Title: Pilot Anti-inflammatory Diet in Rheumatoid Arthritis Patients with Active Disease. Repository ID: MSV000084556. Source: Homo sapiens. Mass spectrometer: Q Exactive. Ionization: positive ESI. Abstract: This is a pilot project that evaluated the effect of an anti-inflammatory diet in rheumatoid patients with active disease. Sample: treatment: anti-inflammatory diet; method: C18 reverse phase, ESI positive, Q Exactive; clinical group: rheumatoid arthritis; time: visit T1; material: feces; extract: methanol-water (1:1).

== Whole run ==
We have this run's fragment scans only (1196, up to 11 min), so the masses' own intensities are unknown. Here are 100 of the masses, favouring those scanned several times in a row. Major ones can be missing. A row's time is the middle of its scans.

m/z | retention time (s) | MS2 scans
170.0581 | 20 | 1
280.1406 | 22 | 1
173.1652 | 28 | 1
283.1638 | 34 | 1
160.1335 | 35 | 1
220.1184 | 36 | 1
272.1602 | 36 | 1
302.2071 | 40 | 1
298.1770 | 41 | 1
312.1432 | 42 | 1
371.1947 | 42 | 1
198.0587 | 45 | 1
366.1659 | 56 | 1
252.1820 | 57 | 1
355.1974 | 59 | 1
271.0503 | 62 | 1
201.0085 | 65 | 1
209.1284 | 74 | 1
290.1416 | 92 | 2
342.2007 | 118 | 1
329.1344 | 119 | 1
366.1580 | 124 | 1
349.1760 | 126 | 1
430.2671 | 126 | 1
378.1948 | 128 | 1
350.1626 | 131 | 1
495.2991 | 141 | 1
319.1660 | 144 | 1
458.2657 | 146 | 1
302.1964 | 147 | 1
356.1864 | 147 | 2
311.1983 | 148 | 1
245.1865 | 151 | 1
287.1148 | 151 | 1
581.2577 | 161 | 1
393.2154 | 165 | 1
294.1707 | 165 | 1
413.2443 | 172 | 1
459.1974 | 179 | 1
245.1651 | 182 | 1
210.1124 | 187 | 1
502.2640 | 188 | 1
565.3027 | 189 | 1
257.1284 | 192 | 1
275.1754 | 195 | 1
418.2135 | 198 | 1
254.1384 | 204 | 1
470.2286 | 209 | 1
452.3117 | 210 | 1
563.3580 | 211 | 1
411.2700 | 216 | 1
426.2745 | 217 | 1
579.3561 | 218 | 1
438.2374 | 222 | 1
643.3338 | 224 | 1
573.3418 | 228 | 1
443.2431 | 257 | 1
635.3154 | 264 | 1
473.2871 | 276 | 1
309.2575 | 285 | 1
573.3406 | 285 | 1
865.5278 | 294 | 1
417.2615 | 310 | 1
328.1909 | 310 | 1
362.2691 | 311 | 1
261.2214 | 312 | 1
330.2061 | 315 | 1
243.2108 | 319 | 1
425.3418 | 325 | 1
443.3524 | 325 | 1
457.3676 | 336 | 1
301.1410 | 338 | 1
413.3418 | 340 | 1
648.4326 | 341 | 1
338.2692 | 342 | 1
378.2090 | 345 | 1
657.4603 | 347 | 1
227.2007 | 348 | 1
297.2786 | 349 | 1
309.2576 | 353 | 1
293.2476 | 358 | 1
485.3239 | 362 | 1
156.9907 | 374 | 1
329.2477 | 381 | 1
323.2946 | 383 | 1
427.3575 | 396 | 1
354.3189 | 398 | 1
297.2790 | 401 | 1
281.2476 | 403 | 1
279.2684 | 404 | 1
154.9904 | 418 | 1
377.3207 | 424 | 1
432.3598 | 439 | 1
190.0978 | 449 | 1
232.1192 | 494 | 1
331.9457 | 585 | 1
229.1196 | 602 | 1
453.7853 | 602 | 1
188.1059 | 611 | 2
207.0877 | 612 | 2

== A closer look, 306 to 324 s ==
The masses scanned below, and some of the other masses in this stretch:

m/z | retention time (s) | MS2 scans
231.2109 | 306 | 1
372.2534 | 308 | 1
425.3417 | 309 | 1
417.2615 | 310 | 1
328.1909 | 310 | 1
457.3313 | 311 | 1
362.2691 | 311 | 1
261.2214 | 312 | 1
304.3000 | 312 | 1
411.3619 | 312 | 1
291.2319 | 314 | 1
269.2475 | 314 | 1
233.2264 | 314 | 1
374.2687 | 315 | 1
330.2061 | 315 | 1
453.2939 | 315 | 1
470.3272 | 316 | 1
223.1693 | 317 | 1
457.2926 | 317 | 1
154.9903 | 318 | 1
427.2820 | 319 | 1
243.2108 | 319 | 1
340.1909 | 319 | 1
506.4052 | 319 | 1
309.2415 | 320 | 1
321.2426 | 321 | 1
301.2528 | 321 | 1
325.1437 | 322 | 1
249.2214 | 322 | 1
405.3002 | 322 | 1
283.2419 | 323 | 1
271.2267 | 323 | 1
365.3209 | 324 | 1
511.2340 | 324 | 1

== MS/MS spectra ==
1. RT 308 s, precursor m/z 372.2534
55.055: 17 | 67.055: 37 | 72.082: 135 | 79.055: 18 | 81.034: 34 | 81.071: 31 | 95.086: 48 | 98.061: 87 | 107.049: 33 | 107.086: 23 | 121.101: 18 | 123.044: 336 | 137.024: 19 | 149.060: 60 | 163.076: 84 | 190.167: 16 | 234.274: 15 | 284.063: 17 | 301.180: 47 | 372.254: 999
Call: Likely formula C23H33NO3 ([M+H]+, ion C23H34NO3+). Class: Phenols.
Peaks:
  55.055 C4H7+
  67.055 C5H7+
  72.082 C4H10N+
  79.055 C6H7+
  81.034 C5H5O+
  81.071 C6H9+
  95.086 C7H11+
  98.061 C5H8NO+
  107.049 C7H7O+
  107.086 C8H11+
  121.101 C9H13+
  123.044 C7H7O2+
  137.024 C7H5O3+
  149.060 C9H9O2+
  163.076 C10H11O2+
  301.180 C19H25O3+ loss of C4H9N
  372.254 precursor
Candidates for C23H33NO3 [M+H]+, with the chance of each:
  O=C(C=CC=CCCCCCCCCc1ccc(O)c(O)c1)N1CCCC1 (in silico), p=0.17
  something else, p=0.83

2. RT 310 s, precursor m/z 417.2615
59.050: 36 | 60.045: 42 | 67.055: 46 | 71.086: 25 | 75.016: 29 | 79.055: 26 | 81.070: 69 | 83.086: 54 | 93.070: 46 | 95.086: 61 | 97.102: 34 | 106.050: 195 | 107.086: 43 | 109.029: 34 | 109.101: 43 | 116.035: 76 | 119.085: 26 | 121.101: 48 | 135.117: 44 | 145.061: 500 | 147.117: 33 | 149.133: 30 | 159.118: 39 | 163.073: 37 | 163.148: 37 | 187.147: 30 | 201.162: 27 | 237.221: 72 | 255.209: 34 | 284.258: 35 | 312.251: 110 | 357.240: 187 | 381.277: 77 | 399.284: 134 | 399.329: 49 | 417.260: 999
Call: Likely formula C23H38O5 ([M+Na]+, ion C23H38NaO5+).

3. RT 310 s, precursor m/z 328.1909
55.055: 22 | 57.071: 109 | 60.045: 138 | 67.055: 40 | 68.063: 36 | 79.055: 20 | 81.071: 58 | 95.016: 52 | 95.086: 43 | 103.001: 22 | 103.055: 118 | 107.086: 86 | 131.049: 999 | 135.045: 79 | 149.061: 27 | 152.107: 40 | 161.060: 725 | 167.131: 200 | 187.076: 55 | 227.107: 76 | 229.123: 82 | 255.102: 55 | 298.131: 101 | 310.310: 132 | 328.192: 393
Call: The ion is C20H26NO3+. Class: Benzodioxoles.
Peaks:
  57.071 C4H9+
  60.045 C2H6NO+
  67.055 C5H7+
  81.071 C6H9+
  95.086 C7H11+
  103.055 C8H7+
  107.086 C8H11+
  131.049 C9H7O+
  135.045 C8H7O2+
  161.060 C10H9O2+
  187.076 C12H11O2+
  227.107 C15H15O2+
  229.123 C15H17O2+ loss of C5H9NO
  255.102 C16H15O3+ loss of C4H11N
  328.192 precursor

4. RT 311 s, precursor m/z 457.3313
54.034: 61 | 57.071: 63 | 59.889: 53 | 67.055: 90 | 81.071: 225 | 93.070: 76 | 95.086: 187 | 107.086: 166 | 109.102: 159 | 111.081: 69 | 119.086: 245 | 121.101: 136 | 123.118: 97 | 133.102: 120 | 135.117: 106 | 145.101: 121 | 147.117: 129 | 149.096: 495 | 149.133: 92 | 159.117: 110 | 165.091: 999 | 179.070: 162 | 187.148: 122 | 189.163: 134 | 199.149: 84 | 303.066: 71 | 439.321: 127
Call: The ion is C29H45O4+. Class: Prenol lipids. A better scan would help confirm this.
Peaks:
  57.071 C4H9+
  67.055 C5H7+
  81.071 C6H9+
  93.070 C7H9+
  95.086 C7H11+
  107.086 C8H11+
  109.102 C8H13+
  111.081 C7H11O+
  119.086 C9H11+
  121.101 C9H13+
  123.118 C9H15+
  133.102 C10H13+
  135.117 C10H15+
  145.101 C11H13+
  147.117 C11H15+
  149.096 C10H13O+
  149.133 C11H17+
  159.117 C12H15+
  165.091 C10H13O2+
  187.148 C14H19+
  189.163 C14H21+
  199.149 C15H19+
  439.321 C29H43O3+ loss of H2O

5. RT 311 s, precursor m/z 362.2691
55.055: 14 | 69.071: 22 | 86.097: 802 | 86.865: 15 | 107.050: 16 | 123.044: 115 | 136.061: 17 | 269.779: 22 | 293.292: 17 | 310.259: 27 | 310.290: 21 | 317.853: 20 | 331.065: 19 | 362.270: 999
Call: Likely formula C22H35NO3 ([M+H]+, ion C22H36NO3+).
Peaks:
  86.097 C5H12N+
  123.044 C7H7O2+
  362.270 precursor
Candidates for C22H35NO3 [M+H]+, with the chance of each:
  O=C(CCCCCCCCCCc1ccc(O)c(O)c1)N1CCCCC1 (in silico), p=0.21
  something else, p=0.79

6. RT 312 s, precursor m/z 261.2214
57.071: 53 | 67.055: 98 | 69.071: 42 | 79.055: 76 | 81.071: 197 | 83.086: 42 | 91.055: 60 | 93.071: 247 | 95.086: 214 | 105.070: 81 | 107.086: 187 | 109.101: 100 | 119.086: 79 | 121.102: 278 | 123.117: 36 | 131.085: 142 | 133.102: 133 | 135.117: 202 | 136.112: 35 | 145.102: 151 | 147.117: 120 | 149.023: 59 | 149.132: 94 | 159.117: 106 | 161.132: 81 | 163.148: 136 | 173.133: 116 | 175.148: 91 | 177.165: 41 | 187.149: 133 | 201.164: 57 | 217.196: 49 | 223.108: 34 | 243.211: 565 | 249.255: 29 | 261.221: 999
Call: Tentatively the lipid FA 18:3 (C18H30O2, [M+H-H2O]+).
Peaks:
  57.071 C4H9+
  67.055 C5H7+
  69.071 C5H9+
  79.055 C6H7+
  81.071 C6H9+
  83.086 C6H11+
  91.055 C7H7+
  93.071 C7H9+
  95.086 C7H11+
  105.070 C8H9+
  107.086 C8H11+
  109.101 C8H13+
  119.086 C9H11+
  121.102 C9H13+
  123.117 C9H15+
  131.085 C10H11+
  133.102 C10H13+
  135.117 C10H15+
  145.102 C11H13+
  147.117 C11H15+
  149.132 C11H17+
  159.117 C12H15+
  161.132 C12H17+
  163.148 C12H19+ loss of C6H10O
  173.133 C13H17+ loss of C5H12O
  175.148 C13H19+ loss of C5H10O
  177.165 C13H21+ loss of C5H8O
  187.149 C14H19+ loss of C4H10O
  201.164 C15H21+ loss of C3H8O
  217.196 C16H25+ loss of C2H4O
  243.211 C18H27+ loss of H2O
  261.221 precursor

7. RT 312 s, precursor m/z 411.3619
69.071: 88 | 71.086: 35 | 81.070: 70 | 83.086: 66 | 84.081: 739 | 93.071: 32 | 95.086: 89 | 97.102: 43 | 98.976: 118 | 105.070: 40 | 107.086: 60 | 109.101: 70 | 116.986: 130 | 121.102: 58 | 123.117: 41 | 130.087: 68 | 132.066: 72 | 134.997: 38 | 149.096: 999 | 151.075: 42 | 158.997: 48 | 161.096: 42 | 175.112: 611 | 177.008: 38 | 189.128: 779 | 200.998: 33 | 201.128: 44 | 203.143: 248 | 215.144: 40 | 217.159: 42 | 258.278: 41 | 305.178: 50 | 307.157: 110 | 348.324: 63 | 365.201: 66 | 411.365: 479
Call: Small ions: 149.096 C10H13O+, 132.066 C5H10NO3+, 130.087 C6H12NO2+, 121.102 C9H13+, 109.101 C8H13+, 107.086 C8H11+, 95.086 C7H11+, 84.081 C5H10N+, 83.086 C6H11+, 81.070 C6H9+, 69.071 C5H9+.

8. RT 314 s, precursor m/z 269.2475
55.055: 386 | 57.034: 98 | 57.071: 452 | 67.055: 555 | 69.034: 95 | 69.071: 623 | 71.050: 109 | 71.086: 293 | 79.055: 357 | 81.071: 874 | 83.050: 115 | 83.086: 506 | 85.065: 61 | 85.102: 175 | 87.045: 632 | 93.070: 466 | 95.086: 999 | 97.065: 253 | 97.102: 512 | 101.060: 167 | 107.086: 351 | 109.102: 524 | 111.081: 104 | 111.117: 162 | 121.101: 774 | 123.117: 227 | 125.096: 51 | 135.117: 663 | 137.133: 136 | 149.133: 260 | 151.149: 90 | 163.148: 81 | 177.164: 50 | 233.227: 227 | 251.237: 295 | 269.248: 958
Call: The ion is C17H33O2+.
Peaks:
  55.055 C4H7+
  57.034 C3H5O+
  57.071 C4H9+
  67.055 C5H7+
  69.034 C4H5O+
  69.071 C5H9+
  71.050 C4H7O+
  71.086 C5H11+
  79.055 C6H7+
  81.071 C6H9+
  83.050 C5H7O+
  83.086 C6H11+
  85.065 C5H9O+
  85.102 C6H13+
  87.045 C4H7O2+
  93.070 C7H9+
  95.086 C7H11+
  97.065 C6H9O+
  97.102 C7H13+
  101.060 C5H9O2+
  107.086 C8H11+
  109.102 C8H13+
  111.081 C7H11O+
  111.117 C8H15+
  121.101 C9H13+
  123.117 C9H15+
  125.096 C8H13O+
  135.117 C10H15+
  137.133 C10H17+
  151.149 C11H19+
  233.227 C17H29+ loss of 2 H2O
  251.237 C17H31O+ loss of H2O
  269.248 precursor

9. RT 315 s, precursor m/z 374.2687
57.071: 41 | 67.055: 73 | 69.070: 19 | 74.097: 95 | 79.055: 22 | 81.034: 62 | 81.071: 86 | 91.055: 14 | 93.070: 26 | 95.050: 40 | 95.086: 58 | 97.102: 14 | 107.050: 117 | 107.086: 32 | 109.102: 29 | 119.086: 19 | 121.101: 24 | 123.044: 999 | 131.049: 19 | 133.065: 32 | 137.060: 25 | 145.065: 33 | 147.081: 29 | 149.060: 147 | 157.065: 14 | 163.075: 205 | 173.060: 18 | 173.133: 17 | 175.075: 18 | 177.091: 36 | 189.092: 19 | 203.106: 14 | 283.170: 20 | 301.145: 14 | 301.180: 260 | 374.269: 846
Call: The ion is C23H36NO3+. Class: Phenols.
Peaks:
  57.071 C4H9+
  67.055 C5H7+
  74.097 C4H12N+
  81.034 C5H5O+
  81.071 C6H9+
  95.086 C7H11+
  107.050 C7H7O+
  123.044 C7H7O2+
  149.060 C9H9O2+
  163.075 C10H11O2+
  301.180 C19H25O3+ loss of C4H11N
  374.269 precursor

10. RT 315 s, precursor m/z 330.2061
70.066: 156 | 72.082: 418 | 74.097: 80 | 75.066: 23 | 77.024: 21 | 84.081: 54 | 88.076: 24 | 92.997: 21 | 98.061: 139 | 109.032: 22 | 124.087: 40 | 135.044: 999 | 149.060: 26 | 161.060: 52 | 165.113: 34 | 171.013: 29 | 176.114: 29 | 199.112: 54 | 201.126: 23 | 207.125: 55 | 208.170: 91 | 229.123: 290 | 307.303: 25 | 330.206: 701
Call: [M+H]+ of C20H27NO3; best candidate, uncertain: Piperamide-C9:1, O=C(CCCCCCC=Cc1ccc2c(c1)OCO2)N1CCCC1.
Peaks:
  70.066 C4H8N+
  72.082 C4H10N+
  74.097 C4H12N+
  84.081 C5H10N+
  98.061 C5H8NO+
  135.044 C8H7O2+
  161.060 C10H9O2+
  199.112 C14H15O+
  208.170 C13H22NO+
  229.123 C15H17O2+
  330.206 precursor
Candidates for C20H27NO3 [M+H]+, with the chance of each:
  Piperamide-C9:1, O=C(CCCCCCC=Cc1ccc2c(c1)OCO2)N1CCCC1, p=0.65
  something else, p=0.35

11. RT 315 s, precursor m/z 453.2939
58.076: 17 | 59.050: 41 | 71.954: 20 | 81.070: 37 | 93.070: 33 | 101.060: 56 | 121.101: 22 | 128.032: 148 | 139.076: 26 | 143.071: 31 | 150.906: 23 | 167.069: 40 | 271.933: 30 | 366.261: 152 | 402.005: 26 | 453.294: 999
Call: Likely formula C22H42N2O6 ([M+Na]+, ion C22H42N2NaO6+). Class: Carboxylic acids and derivatives. A better scan would help confirm this.
Peaks:
  59.050 C3H7O+
  81.070 C6H9+
  93.070 C7H9+
  101.060 C5H9O2+
  121.101 C9H13+
  128.032 C3H7NNaO3+
  139.076 C8H11O2+
  143.071 C7H11O3+
  453.294 precursor

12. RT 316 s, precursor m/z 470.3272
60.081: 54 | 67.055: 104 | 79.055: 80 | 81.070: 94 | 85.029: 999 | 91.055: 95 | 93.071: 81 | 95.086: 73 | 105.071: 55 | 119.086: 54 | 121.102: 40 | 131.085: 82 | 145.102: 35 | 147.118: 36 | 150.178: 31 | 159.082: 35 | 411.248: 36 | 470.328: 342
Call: The ion is C29H44NO4+.
Peaks:
  60.081 C3H10N+
  67.055 C5H7+
  79.055 C6H7+
  81.070 C6H9+
  85.029 C4H5O2+
  91.055 C7H7+
  93.071 C7H9+
  95.086 C7H11+
  105.071 C8H9+
  119.086 C9H11+
  131.085 C10H11+
  470.328 precursor

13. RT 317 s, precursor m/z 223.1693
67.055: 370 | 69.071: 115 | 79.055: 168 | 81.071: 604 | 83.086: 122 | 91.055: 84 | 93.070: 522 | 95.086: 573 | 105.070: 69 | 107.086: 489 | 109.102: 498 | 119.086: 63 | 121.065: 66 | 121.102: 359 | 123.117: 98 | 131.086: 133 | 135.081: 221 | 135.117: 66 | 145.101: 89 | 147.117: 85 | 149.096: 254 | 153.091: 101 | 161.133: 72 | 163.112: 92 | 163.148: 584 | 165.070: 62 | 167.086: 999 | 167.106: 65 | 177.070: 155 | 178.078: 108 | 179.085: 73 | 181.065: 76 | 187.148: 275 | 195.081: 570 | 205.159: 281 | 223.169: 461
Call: The ion is C14H23O2+.
Peaks:
  67.055 C5H7+
  69.071 C5H9+
  79.055 C6H7+
  81.071 C6H9+
  83.086 C6H11+
  91.055 C7H7+
  93.070 C7H9+
  95.086 C7H11+
  105.070 C8H9+
  107.086 C8H11+
  109.102 C8H13+
  119.086 C9H11+
  121.065 C8H9O+
  121.102 C9H13+
  123.117 C9H15+
  135.081 C9H11O+ loss of C5H12O
  135.117 C10H15+ loss of C4H8O2
  145.101 C11H13+
  147.117 C11H15+ loss of C3H8O2
  149.096 C10H13O+ loss of C4H10O
  153.091 C9H13O2+ loss of C5H10
  161.133 C12H17+ loss of C2H6O2
  163.112 C11H15O+ loss of C3H8O
  163.148 C12H19+ loss of C2H4O2
  167.106 C10H15O2+ loss of C4H8
  187.148 C14H19+ loss of 2 H2O
  205.159 C14H21O+ loss of H2O
  223.169 precursor

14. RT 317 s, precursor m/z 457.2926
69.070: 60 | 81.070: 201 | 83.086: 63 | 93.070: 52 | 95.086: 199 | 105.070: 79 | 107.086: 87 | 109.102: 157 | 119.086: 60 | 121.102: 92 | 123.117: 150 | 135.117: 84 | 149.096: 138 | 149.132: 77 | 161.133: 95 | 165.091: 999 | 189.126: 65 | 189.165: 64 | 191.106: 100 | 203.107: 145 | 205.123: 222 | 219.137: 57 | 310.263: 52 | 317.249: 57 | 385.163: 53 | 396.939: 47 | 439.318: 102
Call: Best ion formula, uncertain: C26H42NaO5+. Another ion of the same compound would help confirm this.
Peaks:
  69.070 C5H9+
  81.070 C6H9+
  83.086 C6H11+
  93.070 C7H9+
  95.086 C7H11+
  105.070 C8H9+
  107.086 C8H11+
  109.102 C8H13+
  119.086 C9H11+
  121.102 C9H13+
  123.117 C9H15+
  135.117 C10H15+
  149.096 C10H13O+
  149.132 C11H17+
  161.133 C12H17+
  165.091 C10H13O2+
  189.126 C11H18NaO+
  189.165 C14H21+
  203.107 C13H15O2+
  205.123 C13H17O2+
  219.137 C12H20NaO2+
  317.249 C21H33O2+

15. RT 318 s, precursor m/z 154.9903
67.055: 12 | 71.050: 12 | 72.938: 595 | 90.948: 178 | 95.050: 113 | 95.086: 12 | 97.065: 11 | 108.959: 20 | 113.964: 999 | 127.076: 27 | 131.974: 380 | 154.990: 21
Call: Reads as inorganic or metal-containing ion.

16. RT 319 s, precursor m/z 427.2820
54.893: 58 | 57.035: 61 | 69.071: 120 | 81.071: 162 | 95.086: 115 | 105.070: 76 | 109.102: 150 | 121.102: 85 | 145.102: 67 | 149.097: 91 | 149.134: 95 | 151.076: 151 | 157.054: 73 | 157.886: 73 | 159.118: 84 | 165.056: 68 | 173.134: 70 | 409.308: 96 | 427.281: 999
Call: Best ion formula, uncertain: C25H40NaO4+.
Peaks:
  69.071 C5H9+
  81.071 C6H9+
  95.086 C7H11+
  105.070 C8H9+
  109.102 C8H13+
  121.102 C9H13+
  145.102 C11H13+
  149.097 C10H13O+
  151.076 C9H11O2+
  159.118 C12H15+
  173.134 C13H17+
  427.281 precursor

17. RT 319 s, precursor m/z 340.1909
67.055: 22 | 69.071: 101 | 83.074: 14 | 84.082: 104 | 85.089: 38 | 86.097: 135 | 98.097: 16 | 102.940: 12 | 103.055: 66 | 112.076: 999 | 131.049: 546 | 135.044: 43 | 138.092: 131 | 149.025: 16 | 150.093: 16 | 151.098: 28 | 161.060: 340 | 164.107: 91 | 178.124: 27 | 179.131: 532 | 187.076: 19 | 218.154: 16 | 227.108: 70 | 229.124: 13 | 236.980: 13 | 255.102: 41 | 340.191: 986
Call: The ion is C21H26NO3+. Class: Benzodioxoles.
Peaks:
  69.071 C5H9+
  84.082 C5H10N+
  86.097 C5H12N+
  103.055 C8H7+
  112.076 C6H10NO+
  131.049 C9H7O+
  135.044 C8H7O2+
  138.092 C8H12NO+
  161.060 C10H9O2+
  164.107 C10H14NO+
  179.131 C11H17NO+•
  227.108 C15H15O2+
  255.102 C16H15O3+ loss of C5H11N
  340.191 precursor

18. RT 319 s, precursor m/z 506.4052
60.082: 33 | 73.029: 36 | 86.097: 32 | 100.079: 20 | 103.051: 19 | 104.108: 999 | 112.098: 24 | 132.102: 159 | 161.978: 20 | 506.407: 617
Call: Ranked ion formulas (unconfirmed): C27H56NO7+ 0.64. Small ions: 132.102 C6H14NO2+, 104.108 C5H14NO+.

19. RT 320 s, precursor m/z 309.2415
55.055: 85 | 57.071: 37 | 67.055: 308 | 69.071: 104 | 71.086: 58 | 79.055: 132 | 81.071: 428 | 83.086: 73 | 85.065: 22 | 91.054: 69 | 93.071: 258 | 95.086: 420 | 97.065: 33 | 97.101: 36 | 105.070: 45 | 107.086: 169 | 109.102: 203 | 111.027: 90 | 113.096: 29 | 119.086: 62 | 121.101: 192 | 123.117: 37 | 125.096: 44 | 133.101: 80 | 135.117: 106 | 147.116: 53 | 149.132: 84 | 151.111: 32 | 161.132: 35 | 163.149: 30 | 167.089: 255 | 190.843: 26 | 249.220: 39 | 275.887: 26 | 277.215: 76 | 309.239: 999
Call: Ranked ion formulas (unconfirmed): C19H33O3+ 0.33. Losses from the precursor: CH4O to 277.215. Small ions: 163.149 C12H19+, 135.117 C10H15+, 133.101 C10H13+, 125.096 C8H13O+, 123.117 C9H15+, 121.101 C9H13+, 119.086 C9H11+, 109.102 C8H13+, 107.086 C8H11+, 105.070 C8H9+, 97.101 C7H13+, 97.065 C6H9O+, 95.086 C7H11+, 93.071 C7H9+, 91.054 C7H7+, 85.065 C5H9O+, 83.086 C6H11+, 81.071 C6H9+, 79.055 C6H7+, 71.086 C5H11+, 69.071 C5H9+, 67.055 C5H7+, 57.071 C4H9+, 55.055 C4H7+.

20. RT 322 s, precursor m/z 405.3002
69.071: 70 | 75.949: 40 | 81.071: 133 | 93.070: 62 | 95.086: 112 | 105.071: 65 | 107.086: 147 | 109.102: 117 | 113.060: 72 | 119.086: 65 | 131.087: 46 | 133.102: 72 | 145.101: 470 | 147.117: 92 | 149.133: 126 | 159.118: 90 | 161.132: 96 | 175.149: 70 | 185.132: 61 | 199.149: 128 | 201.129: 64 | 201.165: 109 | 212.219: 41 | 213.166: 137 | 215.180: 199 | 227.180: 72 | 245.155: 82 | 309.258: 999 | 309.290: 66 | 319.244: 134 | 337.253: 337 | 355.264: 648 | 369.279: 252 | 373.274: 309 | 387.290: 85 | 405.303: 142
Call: Neutral formula C25H40O4 ([M+H]+); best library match methyl (3alpha)-3-hydroxy-12-oxocholan-24-oate, SMILES COC(=O)CCC(C)C1CCC2C3CCC4CC(O)CCC4(C)C3CC(=O)C12C.
Peaks:
  81.071 C6H9+
  93.070 C7H9+
  95.086 C7H11+
  105.071 C8H9+
  107.086 C8H11+
  109.102 C8H13+
  113.060 C6H9O2+
  119.086 C9H11+
  131.087 C10H11+
  133.102 C10H13+
  145.101 C11H13+
  147.117 C11H15+
  149.133 C11H17+
  159.118 C12H15+
  161.132 C12H17+
  175.149 C13H19+
  185.132 C14H17+
  199.149 C15H19+
  201.165 C15H21+
  215.180 C16H23+
  227.180 C17H23+
  245.155 C16H21O2+
  309.258 C23H33+
  319.244 C24H31+
  337.253 C24H33O+
  355.264 C24H35O2+
  369.279 C25H37O2+ loss of 2 H2O
  373.274 C24H37O3+ loss of CH4O
  387.290 C25H39O3+ loss of H2O
  405.303 precursor

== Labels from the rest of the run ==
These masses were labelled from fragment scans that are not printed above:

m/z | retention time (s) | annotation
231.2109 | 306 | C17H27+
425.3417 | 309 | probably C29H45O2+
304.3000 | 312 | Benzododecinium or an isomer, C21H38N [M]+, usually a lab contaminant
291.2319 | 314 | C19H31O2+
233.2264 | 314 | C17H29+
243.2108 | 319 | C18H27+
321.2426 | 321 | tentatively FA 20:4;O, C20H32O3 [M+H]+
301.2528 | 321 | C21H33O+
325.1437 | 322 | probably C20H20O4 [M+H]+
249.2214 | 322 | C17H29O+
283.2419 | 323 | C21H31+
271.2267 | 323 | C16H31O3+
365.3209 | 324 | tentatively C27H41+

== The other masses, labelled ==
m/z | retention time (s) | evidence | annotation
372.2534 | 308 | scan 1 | probably C23H33NO3 [M+H]+
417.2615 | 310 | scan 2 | probably C23H38O5 [M+Na]+
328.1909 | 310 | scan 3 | C20H26NO3+
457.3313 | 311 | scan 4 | probably C29H45O4+
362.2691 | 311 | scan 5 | probably C22H35NO3 [M+H]+
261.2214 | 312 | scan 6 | tentatively FA 18:3, C18H30O2 [M+H-H2O]+
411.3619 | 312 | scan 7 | unknown
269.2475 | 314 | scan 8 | C17H33O2+
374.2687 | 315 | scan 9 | C23H36NO3+
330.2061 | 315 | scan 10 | tentatively Piperamide-C9:1, C20H27NO3 [M+H]+
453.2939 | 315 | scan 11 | probably C22H42N2O6 [M+Na]+
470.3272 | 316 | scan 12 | C29H44NO4+
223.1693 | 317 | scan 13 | C14H23O2+
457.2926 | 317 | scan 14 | tentatively C26H42NaO5+
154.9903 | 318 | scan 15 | probably an inorganic or metal-containing ion
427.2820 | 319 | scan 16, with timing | probably [M+Na]+ of the molecule that gives 405.3002 (C25H40O4)
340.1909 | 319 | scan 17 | C21H26NO3+
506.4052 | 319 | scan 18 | unknown
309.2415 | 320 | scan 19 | unknown
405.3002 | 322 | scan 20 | putatively methyl (3alpha)-3-hydroxy-12-oxocholan-24-oate, C25H40O4 [M+H]+
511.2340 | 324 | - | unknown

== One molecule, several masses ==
- At 322 s, 2 masses probably come from one molecule, putatively methyl (3alpha)-3-hydroxy-12-oxocholan-24-oate (C25H40O4): 405.3002 [M+H]+ and 427.2820 [M+Na]+.